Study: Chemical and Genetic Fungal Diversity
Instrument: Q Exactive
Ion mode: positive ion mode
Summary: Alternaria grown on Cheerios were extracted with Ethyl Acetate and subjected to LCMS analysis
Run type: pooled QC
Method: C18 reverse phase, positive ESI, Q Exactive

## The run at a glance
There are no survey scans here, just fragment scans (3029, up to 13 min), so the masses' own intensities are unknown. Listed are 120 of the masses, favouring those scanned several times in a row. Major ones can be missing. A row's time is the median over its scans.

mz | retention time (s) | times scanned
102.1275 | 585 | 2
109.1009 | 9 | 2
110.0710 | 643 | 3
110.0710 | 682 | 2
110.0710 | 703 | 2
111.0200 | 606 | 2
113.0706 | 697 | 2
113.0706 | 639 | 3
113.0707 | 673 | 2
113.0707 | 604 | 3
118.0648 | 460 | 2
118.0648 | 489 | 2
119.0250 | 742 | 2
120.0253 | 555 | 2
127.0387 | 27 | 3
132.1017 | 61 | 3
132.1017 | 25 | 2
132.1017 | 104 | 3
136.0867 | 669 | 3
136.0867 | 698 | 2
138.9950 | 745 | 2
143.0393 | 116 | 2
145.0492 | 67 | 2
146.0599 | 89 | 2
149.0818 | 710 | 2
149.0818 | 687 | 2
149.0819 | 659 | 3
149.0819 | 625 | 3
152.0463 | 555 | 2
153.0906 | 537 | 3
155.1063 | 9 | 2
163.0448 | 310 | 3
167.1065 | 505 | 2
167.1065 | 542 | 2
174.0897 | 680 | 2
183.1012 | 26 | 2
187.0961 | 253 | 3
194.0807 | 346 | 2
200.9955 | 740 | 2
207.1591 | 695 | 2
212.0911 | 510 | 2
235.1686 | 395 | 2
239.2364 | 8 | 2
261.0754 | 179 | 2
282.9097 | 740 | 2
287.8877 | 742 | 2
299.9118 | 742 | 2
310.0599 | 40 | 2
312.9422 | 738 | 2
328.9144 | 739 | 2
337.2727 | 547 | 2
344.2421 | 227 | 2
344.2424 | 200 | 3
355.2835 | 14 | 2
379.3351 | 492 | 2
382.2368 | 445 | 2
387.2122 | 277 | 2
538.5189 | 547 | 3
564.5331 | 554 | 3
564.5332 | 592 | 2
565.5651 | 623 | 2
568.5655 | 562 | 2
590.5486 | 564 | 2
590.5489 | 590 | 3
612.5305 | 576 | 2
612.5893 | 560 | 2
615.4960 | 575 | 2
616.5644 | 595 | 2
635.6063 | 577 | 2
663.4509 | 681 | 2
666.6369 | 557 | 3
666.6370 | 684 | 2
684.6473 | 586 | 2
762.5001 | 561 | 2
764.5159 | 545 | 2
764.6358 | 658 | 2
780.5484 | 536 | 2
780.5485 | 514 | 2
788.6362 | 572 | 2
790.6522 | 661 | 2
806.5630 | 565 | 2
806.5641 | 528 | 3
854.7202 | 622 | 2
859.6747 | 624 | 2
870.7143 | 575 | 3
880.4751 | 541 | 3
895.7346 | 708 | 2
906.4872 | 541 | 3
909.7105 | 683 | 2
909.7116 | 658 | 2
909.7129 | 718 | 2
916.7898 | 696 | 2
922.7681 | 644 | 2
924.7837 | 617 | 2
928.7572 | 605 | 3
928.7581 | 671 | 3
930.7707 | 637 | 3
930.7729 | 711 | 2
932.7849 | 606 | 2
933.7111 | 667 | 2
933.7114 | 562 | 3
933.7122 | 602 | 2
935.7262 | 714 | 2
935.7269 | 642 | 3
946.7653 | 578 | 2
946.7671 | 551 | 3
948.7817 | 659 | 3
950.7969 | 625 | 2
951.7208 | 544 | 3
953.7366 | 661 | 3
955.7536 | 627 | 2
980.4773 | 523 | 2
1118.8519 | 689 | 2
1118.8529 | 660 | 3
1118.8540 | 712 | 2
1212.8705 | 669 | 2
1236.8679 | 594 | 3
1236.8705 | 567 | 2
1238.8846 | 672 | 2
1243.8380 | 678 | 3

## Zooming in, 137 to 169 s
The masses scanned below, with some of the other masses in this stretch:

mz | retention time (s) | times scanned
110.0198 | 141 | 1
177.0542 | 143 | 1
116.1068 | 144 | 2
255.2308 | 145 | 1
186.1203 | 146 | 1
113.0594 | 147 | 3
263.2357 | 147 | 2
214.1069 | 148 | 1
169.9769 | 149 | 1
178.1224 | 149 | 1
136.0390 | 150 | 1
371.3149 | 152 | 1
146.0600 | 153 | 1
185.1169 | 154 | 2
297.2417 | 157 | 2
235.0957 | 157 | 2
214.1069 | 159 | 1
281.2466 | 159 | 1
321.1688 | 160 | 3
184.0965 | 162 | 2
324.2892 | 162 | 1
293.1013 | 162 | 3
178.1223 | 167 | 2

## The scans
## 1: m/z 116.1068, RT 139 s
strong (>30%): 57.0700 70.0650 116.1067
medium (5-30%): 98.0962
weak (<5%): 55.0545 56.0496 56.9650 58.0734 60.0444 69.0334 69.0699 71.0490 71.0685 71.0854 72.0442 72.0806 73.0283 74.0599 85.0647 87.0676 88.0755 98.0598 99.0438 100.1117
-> The ion is C6H14NO+.
Annotated peaks:
56.0496 C3H6N+ (loss of C3H8O)
57.0700 C4H9+ (loss of C2H5NO)
69.0699 C5H9+ (loss of CH5NO)
70.0650 C4H8N+ (loss of C2H6O)
71.0490 C4H7O+ (loss of C2H7N)
72.0806 C4H10N+ (loss of C2H4O)
88.0755 C4H10NO+ (loss of C2H4)
98.0962 C6H12N+ (loss of H2O)
116.1067 C6H14NO+ precursor

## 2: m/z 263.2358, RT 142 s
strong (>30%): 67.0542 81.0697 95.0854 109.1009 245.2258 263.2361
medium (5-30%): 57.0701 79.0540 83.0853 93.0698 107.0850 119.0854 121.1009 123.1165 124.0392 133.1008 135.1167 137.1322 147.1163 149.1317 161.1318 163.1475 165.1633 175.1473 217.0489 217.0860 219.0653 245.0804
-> The ion is C18H31O+. Likely class: Fatty Acyls.
Annotated peaks:
57.0701 C4H9+
67.0542 C5H7+
79.0540 C6H7+
81.0697 C6H9+
83.0853 C6H11+
93.0698 C7H9+
95.0854 C7H11+
107.0850 C8H11+
109.1009 C8H13+
119.0854 C9H11+
121.1009 C9H13+
123.1165 C9H15+
133.1008 C10H13+
135.1167 C10H15+
137.1322 C10H17+
147.1163 C11H15+
149.1317 C11H17+
161.1318 C12H17+
163.1475 C12H19+
165.1633 C12H21+ (loss of C6H10O)
175.1473 C13H19+ (loss of C5H12O)
245.2258 C18H29+ (loss of H2O)
263.2361 C18H31O+ precursor

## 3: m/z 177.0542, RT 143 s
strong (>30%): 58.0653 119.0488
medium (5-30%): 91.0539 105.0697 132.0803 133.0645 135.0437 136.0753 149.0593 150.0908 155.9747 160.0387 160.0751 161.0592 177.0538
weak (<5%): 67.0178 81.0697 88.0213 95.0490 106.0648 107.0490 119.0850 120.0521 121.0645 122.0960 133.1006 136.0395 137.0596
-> The ion is C10H9O3+.
Annotated peaks:
91.0539 C7H7+ (loss of C3H2O3)
105.0697 C8H9+ (loss of C2O3)
119.0488 C8H7O+ (loss of C2H2O2)
133.0645 C9H9O+ (loss of CO2)
135.0437 C8H7O2+ (loss of C2H2O)
149.0593 C9H9O2+ (loss of CO)
177.0538 C10H9O3+ precursor

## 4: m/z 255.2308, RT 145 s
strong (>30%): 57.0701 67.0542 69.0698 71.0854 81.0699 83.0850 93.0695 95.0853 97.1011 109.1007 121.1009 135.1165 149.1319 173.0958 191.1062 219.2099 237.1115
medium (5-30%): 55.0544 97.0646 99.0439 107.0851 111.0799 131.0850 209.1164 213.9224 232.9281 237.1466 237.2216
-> The ion is C16H31O2+. Likely class: Fatty Acyls.
Annotated peaks:
55.0544 C4H7+
57.0701 C4H9+
67.0542 C5H7+
69.0698 C5H9+
71.0854 C5H11+
81.0699 C6H9+
83.0850 C6H11+
93.0695 C7H9+
95.0853 C7H11+
97.0646 C6H9O+
97.1011 C7H13+
99.0439 C5H7O2+
107.0851 C8H11+
109.1007 C8H13+
111.0799 C7H11O+
121.1009 C9H13+
135.1165 C10H15+
219.2099 C16H27+ (loss of 2 H2O)
237.2216 C16H29O+ (loss of H2O)

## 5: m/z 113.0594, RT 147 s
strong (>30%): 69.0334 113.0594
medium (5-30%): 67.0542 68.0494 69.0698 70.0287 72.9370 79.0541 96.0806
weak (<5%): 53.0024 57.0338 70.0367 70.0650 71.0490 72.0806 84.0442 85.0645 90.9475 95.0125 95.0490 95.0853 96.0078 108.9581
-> The ion is C6H9O2+.
Annotated peaks:
67.0542 C5H7+ (loss of CH2O2)
69.0334 C4H5O+ (loss of C2H4O)
69.0698 C5H9+ (loss of CO2)
71.0490 C4H7O+ (loss of C2H2O)
95.0490 C6H7O+ (loss of H2O)
113.0594 C6H9O2+ precursor
Candidates for C6H10O3 [M+H-H2O]+, with the chance of each:
(Hydroxyethyl)methacrylate, C=C(C)C(=O)OCCO: 0.14
not listed: 0.86

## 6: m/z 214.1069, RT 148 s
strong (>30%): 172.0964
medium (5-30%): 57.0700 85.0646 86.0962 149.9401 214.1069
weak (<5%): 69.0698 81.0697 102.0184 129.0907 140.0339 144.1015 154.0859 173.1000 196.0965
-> The ion is C10H16NO4+.
Annotated peaks:
57.0700 C4H9+
85.0646 C5H9O+
86.0962 C5H12N+
172.0964 C8H14NO3+ (loss of C2H2O)
214.1069 C10H16NO4+ precursor

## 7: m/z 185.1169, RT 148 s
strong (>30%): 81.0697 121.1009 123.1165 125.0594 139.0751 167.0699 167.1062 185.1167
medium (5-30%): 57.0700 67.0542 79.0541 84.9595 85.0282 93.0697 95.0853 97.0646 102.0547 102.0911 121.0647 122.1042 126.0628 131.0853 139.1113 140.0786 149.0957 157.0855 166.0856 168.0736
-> The ion is C10H17O3+.
Annotated peaks:
57.0700 C4H9+
67.0542 C5H7+
79.0541 C6H7+
81.0697 C6H9+
85.0282 C4H5O2+
93.0697 C7H9+ (loss of C3H8O3)
95.0853 C7H11+ (loss of C3H6O3)
97.0646 C6H9O+ (loss of C4H8O2)
121.0647 C8H9O+
121.1009 C9H13+ (loss of CH2O2 + H2O)
123.1165 C9H15+ (loss of CH2O3)
125.0594 C7H9O2+ (loss of C3H8O)
131.0853 C10H11+ (loss of 3 H2O)
139.0751 C8H11O2+ (loss of C2H6O)
139.1113 C9H15O+ (loss of CH2O2)
149.0957 C10H13O+ (loss of 2 H2O)
157.0855 C8H13O3+ (loss of C2H4)
167.1062 C10H15O2+ (loss of H2O)
185.1167 C10H17O3+ precursor

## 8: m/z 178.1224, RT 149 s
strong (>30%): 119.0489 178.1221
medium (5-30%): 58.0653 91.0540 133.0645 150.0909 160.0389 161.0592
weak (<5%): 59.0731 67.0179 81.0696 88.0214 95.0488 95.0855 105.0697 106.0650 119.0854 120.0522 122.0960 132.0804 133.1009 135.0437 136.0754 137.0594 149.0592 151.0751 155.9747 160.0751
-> The ion is C11H16NO+.
Annotated peaks:
58.0653 C3H8N+
67.0179 C4H3O+
81.0696 C6H9+ (loss of C5H7NO)
91.0540 C7H7+ (loss of C4H9NO)
95.0488 C6H7O+ (loss of C5H9N)
95.0855 C7H11+ (loss of C4H5NO)
105.0697 C8H9+ (loss of C3H7NO)
106.0650 C7H8N+ (loss of C4H8O)
119.0489 C8H7O+ (loss of C3H9N)
119.0854 C9H11+ (loss of C2H5NO)
122.0960 C8H12N+ (loss of C3H4O)
132.0804 C9H10N+ (loss of C2H6O)
133.0645 C9H9O+ (loss of C2H7N)
133.1009 C10H13+ (loss of CH3NO)
136.0754 C8H10NO+ (loss of C3H6)
150.0909 C9H12NO+ (loss of C2H4)
178.1221 C11H16NO+ precursor
Candidates for C11H16NO [M]+, with the chance of each:
(2-formylphenyl)methyl-trimethylazanium, C[N+](C)(C)Cc1ccccc1C=O: 0.25
trimethyl(phenacyl)azanium, C[N+](C)(C)CC(=O)c1ccccc1: 0.04
(3-formylphenyl)methyl-trimethylazanium, C[N+](C)(C)Cc1cccc(C=O)c1: 0.03
not listed: 0.68

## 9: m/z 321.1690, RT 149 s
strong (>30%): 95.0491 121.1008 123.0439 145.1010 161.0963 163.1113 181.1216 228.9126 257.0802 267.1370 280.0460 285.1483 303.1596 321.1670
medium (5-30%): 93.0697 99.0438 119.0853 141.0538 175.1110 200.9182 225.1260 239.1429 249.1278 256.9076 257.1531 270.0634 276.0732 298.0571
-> C18H25O5+; most likely C18H24O5 as [M+H]+. No structure assigned.
Annotated peaks:
93.0697 C7H9+
95.0491 C6H7O+
99.0438 C5H7O2+
119.0853 C9H11+
121.1008 C9H13+
123.0439 C7H7O2+
141.0538 C7H9O3+
145.1010 C11H13+
161.0963 C11H13O+
163.1113 C11H15O+
175.1110 C12H15O+
181.1216 C11H17O2+
225.1260 C16H17O+
239.1429 C17H19O+
257.1531 C17H21O2+ (loss of CH2O2 + H2O)
267.1370 C18H19O2+ (loss of 3 H2O)
285.1483 C18H21O3+ (loss of 2 H2O)
321.1670 C18H25O5+ precursor

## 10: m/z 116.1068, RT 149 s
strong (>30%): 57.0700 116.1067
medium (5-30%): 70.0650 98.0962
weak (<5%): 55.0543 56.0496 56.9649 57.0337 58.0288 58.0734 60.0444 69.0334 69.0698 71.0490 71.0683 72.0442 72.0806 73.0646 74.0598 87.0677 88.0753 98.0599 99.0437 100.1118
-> The ion is C6H14NO+.
Annotated peaks:
55.0543 C4H7+ (loss of C2H7NO)
56.0496 C3H6N+ (loss of C3H8O)
57.0700 C4H9+ (loss of C2H5NO)
60.0444 C2H6NO+ (loss of C4H8)
69.0698 C5H9+ (loss of CH5NO)
70.0650 C4H8N+ (loss of C2H6O)
71.0490 C4H7O+ (loss of C2H7N)
72.0806 C4H10N+ (loss of C2H4O)
88.0753 C4H10NO+ (loss of C2H4)
98.0962 C6H12N+ (loss of H2O)
116.1067 C6H14NO+ precursor

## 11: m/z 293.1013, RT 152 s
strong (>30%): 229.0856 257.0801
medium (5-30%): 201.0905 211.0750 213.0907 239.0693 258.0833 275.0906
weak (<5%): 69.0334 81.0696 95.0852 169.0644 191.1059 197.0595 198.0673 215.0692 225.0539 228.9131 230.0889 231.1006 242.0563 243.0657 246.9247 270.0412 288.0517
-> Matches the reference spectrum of Altenuene. Formula C15H16O6, ion [M+H]+, structure COc1cc(O)c2c(c1)C1=CC(O)C(O)CC1(C)OC2=O. Class: Benzopyrans.
Annotated peaks:
69.0334 C4H5O+
169.0644 C12H9O+
191.1059 C12H15O2+
197.0595 C13H9O2+
201.0905 C13H13O2+ (loss of C2H4O4)
211.0750 C14H11O2+
213.0907 C14H13O2+ (loss of CH4O4)
215.0692 C13H11O3+ (loss of C2H6O3)
225.0539 C14H9O3+
229.0856 C14H13O3+ (loss of CH2O2 + H2O)
231.1006 C14H15O3+ (loss of CH2O3)
239.0693 C15H11O3+ (loss of 3 H2O)
257.0801 C15H13O4+ (loss of 2 H2O)
275.0906 C15H15O5+ (loss of H2O)

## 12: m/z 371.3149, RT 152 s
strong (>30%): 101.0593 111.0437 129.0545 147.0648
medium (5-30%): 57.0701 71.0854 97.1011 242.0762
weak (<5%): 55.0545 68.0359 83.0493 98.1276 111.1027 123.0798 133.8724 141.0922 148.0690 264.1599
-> Tentative: Di(2-ethylhexyl) adipate (C22H42O4, [M+H]+), CCCCC(CC)COC(=O)CCCCC(=O)OCC(CC)CCCC, or a close isomer. Belongs to Lipids and lipid-like molecules / Fatty Acyls.
Annotated peaks:
55.0545 C4H7+
57.0701 C4H9+
71.0854 C5H11+
101.0593 C5H9O2+
111.0437 C6H7O2+
129.0545 C6H9O3+
147.0648 C6H11O4+

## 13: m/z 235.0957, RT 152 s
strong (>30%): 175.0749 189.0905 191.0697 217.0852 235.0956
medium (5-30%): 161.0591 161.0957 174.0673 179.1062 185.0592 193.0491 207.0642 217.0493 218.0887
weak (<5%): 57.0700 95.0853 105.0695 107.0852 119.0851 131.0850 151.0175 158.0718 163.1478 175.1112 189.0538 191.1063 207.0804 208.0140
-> C13H15O4+; most likely C13H14O4 as [M+H]+. No structure assigned.
Annotated peaks:
57.0700 C4H9+
119.0851 C9H11+
161.0591 C10H9O2+ (loss of C3H6O2)
161.0957 C11H13O+ (loss of C2H2O3)
174.0673 C11H10O2+•
175.0749 C11H11O2+ (loss of C2H4O2)
179.1062 C11H15O2+ (loss of C2O2)
185.0592 C12H9O2+
189.0905 C12H13O2+ (loss of CH2O2)
191.0697 C11H11O3+ (loss of C2H4O)
193.0491 C10H9O4+ (loss of C3H6)
207.0642 C11H11O4+ (loss of C2H4)
217.0852 C13H13O3+ (loss of H2O)
235.0956 C13H15O4+ precursor

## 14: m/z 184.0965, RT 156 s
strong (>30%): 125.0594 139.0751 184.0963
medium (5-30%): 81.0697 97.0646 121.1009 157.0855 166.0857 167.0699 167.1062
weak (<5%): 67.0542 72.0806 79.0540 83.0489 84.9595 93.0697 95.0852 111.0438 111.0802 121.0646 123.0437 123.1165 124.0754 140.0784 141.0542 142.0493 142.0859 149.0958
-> The ion is C9H14NO3+.
Annotated peaks:
67.0542 C5H7+
72.0806 C4H10N+
79.0540 C6H7+
81.0697 C6H9+
83.0489 C5H7O+
93.0697 C7H9+ (loss of C2H5NO3)
95.0852 C7H11+ (loss of C2H3NO3)
97.0646 C6H9O+ (loss of C3H5NO2)
111.0438 C6H7O2+ (loss of C3H7NO)
111.0802 C7H11O+ (loss of C2H3NO2)
121.0646 C8H9O+ (loss of CH5NO2)
123.0437 C7H7O2+ (loss of C2H7NO)
124.0754 C7H10NO+ (loss of C2H4O2)
125.0594 C7H9O2+ (loss of C2H5NO)
139.0751 C8H11O2+ (loss of CH3NO)
141.0542 C7H9O3+ (loss of C2H5N)
142.0493 C6H8NO3+ (loss of C3H6)
142.0859 C7H12NO2+ (loss of C2H2O)
157.0855 C8H13O3+ (loss of HCN)
166.0857 C9H12NO2+ (loss of H2O)
167.0699 C9H11O3+ (loss of NH3)
184.0963 C9H14NO3+ precursor

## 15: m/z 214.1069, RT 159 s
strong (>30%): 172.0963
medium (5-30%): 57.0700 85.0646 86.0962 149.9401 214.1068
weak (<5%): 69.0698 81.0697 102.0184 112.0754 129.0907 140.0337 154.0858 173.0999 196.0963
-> The ion is C10H16NO4+.
Annotated peaks:
57.0700 C4H9+
85.0646 C5H9O+
86.0962 C5H12N+
172.0963 C8H14NO3+ (loss of C2H2O)
196.0963 C10H14NO3+ (loss of H2O)
214.1068 C10H16NO4+ precursor

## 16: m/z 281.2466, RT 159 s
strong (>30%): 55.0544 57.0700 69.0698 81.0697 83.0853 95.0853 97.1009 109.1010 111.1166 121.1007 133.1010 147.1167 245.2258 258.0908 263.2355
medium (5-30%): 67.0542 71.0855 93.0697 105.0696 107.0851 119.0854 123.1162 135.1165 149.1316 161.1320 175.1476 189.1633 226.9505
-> The ion is C18H33O2+. Likely class: Fatty Acyls.
Annotated peaks:
55.0544 C4H7+
57.0700 C4H9+
67.0542 C5H7+
69.0698 C5H9+
71.0855 C5H11+
81.0697 C6H9+
83.0853 C6H11+
93.0697 C7H9+
95.0853 C7H11+
97.1009 C7H13+
105.0696 C8H9+
107.0851 C8H11+
109.1010 C8H13+
111.1166 C8H15+
119.0854 C9H11+
121.1007 C9H13+
123.1162 C9H15+
133.1010 C10H13+
135.1165 C10H15+
147.1167 C11H15+
149.1316 C11H17+
245.2258 C18H29+ (loss of 2 H2O)
263.2355 C18H31O+ (loss of H2O)

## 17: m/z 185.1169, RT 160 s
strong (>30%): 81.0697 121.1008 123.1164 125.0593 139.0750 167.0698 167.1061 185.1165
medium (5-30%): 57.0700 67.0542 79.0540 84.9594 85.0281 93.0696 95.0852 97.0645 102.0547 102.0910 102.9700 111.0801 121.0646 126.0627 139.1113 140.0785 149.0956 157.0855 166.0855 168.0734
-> The ion is C10H17O3+.
Annotated peaks:
57.0700 C4H9+
67.0542 C5H7+
79.0540 C6H7+
81.0697 C6H9+
85.0281 C4H5O2+
93.0696 C7H9+ (loss of C3H8O3)
95.0852 C7H11+ (loss of C3H6O3)
97.0645 C6H9O+ (loss of C4H8O2)
111.0801 C7H11O+ (loss of C3H6O2)
121.0646 C8H9O+
121.1008 C9H13+ (loss of CH2O2 + H2O)
123.1164 C9H15+ (loss of CH2O3)
125.0593 C7H9O2+ (loss of C3H8O)
139.0750 C8H11O2+ (loss of C2H6O)
139.1113 C9H15O+ (loss of CH2O2)
149.0956 C10H13O+ (loss of 2 H2O)
157.0855 C8H13O3+ (loss of C2H4)
167.1061 C10H15O2+ (loss of H2O)
185.1165 C10H17O3+ precursor

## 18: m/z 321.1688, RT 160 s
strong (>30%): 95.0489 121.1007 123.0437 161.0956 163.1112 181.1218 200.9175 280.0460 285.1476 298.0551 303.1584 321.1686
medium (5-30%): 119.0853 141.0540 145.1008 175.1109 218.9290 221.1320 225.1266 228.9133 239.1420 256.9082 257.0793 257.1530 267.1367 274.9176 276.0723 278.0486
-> C18H25O5+; most likely C18H24O5 as [M+H]+. No structure assigned.
Annotated peaks:
95.0489 C6H7O+
119.0853 C9H11+
121.1007 C9H13+
123.0437 C7H7O2+
141.0540 C7H9O3+
145.1008 C11H13+
161.0956 C11H13O+
163.1112 C11H15O+
175.1109 C12H15O+
181.1218 C11H17O2+
221.1320 C17H17+
225.1266 C16H17O+
239.1420 C17H19O+
257.1530 C17H21O2+ (loss of CH2O2 + H2O)
267.1367 C18H19O2+ (loss of 3 H2O)
285.1476 C18H21O3+ (loss of 2 H2O)
303.1584 C18H23O4+ (loss of H2O)
321.1686 C18H25O5+ precursor

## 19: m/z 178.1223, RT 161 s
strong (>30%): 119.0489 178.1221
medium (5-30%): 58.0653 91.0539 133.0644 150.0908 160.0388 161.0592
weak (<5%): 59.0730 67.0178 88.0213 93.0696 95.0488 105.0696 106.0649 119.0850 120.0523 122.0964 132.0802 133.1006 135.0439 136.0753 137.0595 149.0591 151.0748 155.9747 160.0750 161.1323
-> The ion is C11H16NO+.
Annotated peaks:
58.0653 C3H8N+
67.0178 C4H3O+
91.0539 C7H7+ (loss of C4H9NO)
95.0488 C6H7O+ (loss of C5H9N)
105.0696 C8H9+ (loss of C3H7NO)
106.0649 C7H8N+ (loss of C4H8O)
119.0489 C8H7O+ (loss of C3H9N)
119.0850 C9H11+ (loss of C2H5NO)
122.0964 C8H12N+ (loss of C3H4O)
133.0644 C9H9O+ (loss of C2H7N)
133.1006 C10H13+ (loss of CH3NO)
136.0753 C8H10NO+ (loss of C3H6)
150.0908 C9H12NO+ (loss of C2H4)
178.1221 C11H16NO+ precursor
Candidates for C11H16NO [M]+, with the chance of each:
(2-formylphenyl)methyl-trimethylazanium, C[N+](C)(C)Cc1ccccc1C=O: 0.25
trimethyl(phenacyl)azanium, C[N+](C)(C)CC(=O)c1ccccc1: 0.04
(3-formylphenyl)methyl-trimethylazanium, C[N+](C)(C)Cc1cccc(C=O)c1: 0.03
not listed: 0.68

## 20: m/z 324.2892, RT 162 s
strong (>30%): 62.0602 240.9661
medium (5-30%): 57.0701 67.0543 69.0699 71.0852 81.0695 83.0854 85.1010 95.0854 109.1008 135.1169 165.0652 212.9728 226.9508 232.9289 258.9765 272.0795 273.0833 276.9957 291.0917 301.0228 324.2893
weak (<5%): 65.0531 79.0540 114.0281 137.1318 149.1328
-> [M+H]+ of NAE 18:2, C20H37NO2 (rule-based lipid annotation).
Annotated peaks:
57.0701 C4H9+
62.0602 C2H8NO+
67.0543 C5H7+
69.0699 C5H9+
71.0852 C5H11+
79.0540 C6H7+
81.0695 C6H9+
83.0854 C6H11+
85.1010 C6H13+
95.0854 C7H11+
109.1008 C8H13+
135.1169 C10H15+
137.1318 C10H17+
149.1328 C11H17+
324.2893 C20H38NO2+ precursor

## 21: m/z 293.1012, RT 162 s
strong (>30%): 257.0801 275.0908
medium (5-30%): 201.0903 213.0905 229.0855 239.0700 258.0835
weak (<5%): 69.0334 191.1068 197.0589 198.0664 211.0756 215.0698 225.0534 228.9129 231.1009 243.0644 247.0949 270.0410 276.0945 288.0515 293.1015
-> Level 2: Altenuene | C15H16O6 | [M+H]+ | COc1cc(O)c2c(c1)C1=CC(O)C(O)CC1(C)OC2=O Isomers are not excluded. (Organoheterocyclic compounds / Benzopyrans).
Annotated peaks:
69.0334 C4H5O+
191.1068 C12H15O2+
197.0589 C13H9O2+
201.0903 C13H13O2+ (loss of C2H4O4)
211.0756 C14H11O2+
213.0905 C14H13O2+ (loss of CH4O4)
215.0698 C13H11O3+ (loss of C2H6O3)
225.0534 C14H9O3+
229.0855 C14H13O3+ (loss of CH2O2 + H2O)
231.1009 C14H15O3+ (loss of CH2O3)
239.0700 C15H11O3+ (loss of 3 H2O)
257.0801 C15H13O4+ (loss of 2 H2O)
275.0908 C15H15O5+ (loss of H2O)
293.1015 C15H17O6+ precursor

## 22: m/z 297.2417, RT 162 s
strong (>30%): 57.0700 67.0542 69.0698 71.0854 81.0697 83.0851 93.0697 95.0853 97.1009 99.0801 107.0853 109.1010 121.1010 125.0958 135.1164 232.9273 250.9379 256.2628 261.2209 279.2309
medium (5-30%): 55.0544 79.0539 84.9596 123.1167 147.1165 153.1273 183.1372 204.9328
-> The ion is C18H33O3+.
Annotated peaks:
55.0544 C4H7+
57.0700 C4H9+
67.0542 C5H7+
69.0698 C5H9+
71.0854 C5H11+
79.0539 C6H7+
81.0697 C6H9+
83.0851 C6H11+
93.0697 C7H9+
95.0853 C7H11+
97.1009 C7H13+
99.0801 C6H11O+
107.0853 C8H11+
109.1010 C8H13+
121.1010 C9H13+
123.1167 C9H15+
125.0958 C8H13O+
135.1164 C10H15+
147.1165 C11H15+
153.1273 C10H17O+
183.1372 C11H19O2+
261.2209 C18H29O+ (loss of 2 H2O)
279.2309 C18H31O2+ (loss of H2O)

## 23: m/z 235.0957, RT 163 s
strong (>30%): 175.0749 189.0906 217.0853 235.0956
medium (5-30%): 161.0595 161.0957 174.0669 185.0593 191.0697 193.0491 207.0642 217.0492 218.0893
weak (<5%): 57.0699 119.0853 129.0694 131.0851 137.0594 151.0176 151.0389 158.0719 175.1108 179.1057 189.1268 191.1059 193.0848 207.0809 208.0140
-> C13H15O4+; most likely C13H14O4 as [M+H]+. No structure assigned.
Annotated peaks:
151.0389 C8H7O3+ (loss of C5H8O)
161.0595 C10H9O2+ (loss of C3H6O2)
161.0957 C11H13O+ (loss of C2H2O3)
174.0669 C11H10O2+•
175.0749 C11H11O2+ (loss of C2H4O2)
179.1057 C11H15O2+ (loss of C2O2)
185.0593 C12H9O2+
189.0906 C12H13O2+ (loss of CH2O2)
191.0697 C11H11O3+ (loss of C2H4O)
193.0491 C10H9O4+ (loss of C3H6)
207.0642 C11H11O4+ (loss of C2H4)
217.0853 C13H13O3+ (loss of H2O)
235.0956 C13H15O4+ precursor

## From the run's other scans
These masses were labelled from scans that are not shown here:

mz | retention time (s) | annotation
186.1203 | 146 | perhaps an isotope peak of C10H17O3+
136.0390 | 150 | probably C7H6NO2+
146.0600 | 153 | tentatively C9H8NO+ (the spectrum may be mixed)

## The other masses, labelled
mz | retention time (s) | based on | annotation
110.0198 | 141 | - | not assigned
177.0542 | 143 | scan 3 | C10H9O3+
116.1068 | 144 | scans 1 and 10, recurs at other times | C6H14NO+ (perhaps background, or a peak's tail)
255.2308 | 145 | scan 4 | C16H31O2+
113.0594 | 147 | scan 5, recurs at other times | C6H9O2+ (perhaps background, or a peak's tail)
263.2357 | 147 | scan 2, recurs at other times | C18H31O+ (perhaps background, or a peak's tail)
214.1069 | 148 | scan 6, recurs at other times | C10H16NO4+ (perhaps background, or a peak's tail)
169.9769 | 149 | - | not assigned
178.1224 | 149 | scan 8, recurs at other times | C11H16NO+ (perhaps background, or a peak's tail)
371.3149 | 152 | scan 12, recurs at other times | tentatively Di(2-ethylhexyl) adipate or an isomer, C22H42O4 [M+H]+, usually a lab contaminant (perhaps background, or a peak's tail)
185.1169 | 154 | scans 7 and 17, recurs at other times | C10H17O3+ (perhaps background, or a peak's tail)
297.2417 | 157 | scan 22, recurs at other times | C18H33O3+ (perhaps background, or a peak's tail)
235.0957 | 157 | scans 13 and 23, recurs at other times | probably C13H14O4 [M+H]+ (perhaps background, or a peak's tail)
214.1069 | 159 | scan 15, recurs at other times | C10H16NO4+ (perhaps background, or a peak's tail)
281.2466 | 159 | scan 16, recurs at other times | C18H33O2+ (perhaps background, or a peak's tail)
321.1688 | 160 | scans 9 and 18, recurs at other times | probably C18H24O5 [M+H]+ (perhaps background, or a peak's tail)
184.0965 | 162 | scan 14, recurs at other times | C9H14NO3+ (perhaps background, or a peak's tail)
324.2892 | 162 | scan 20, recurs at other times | NAE 18:2, C20H37NO2 [M+H]+ (perhaps background, or a peak's tail)
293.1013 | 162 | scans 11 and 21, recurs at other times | putatively Altenuene, C15H16O6 [M+H]+ (perhaps background, or a peak's tail)
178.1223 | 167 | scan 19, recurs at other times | C11H16NO+ (perhaps background, or a peak's tail)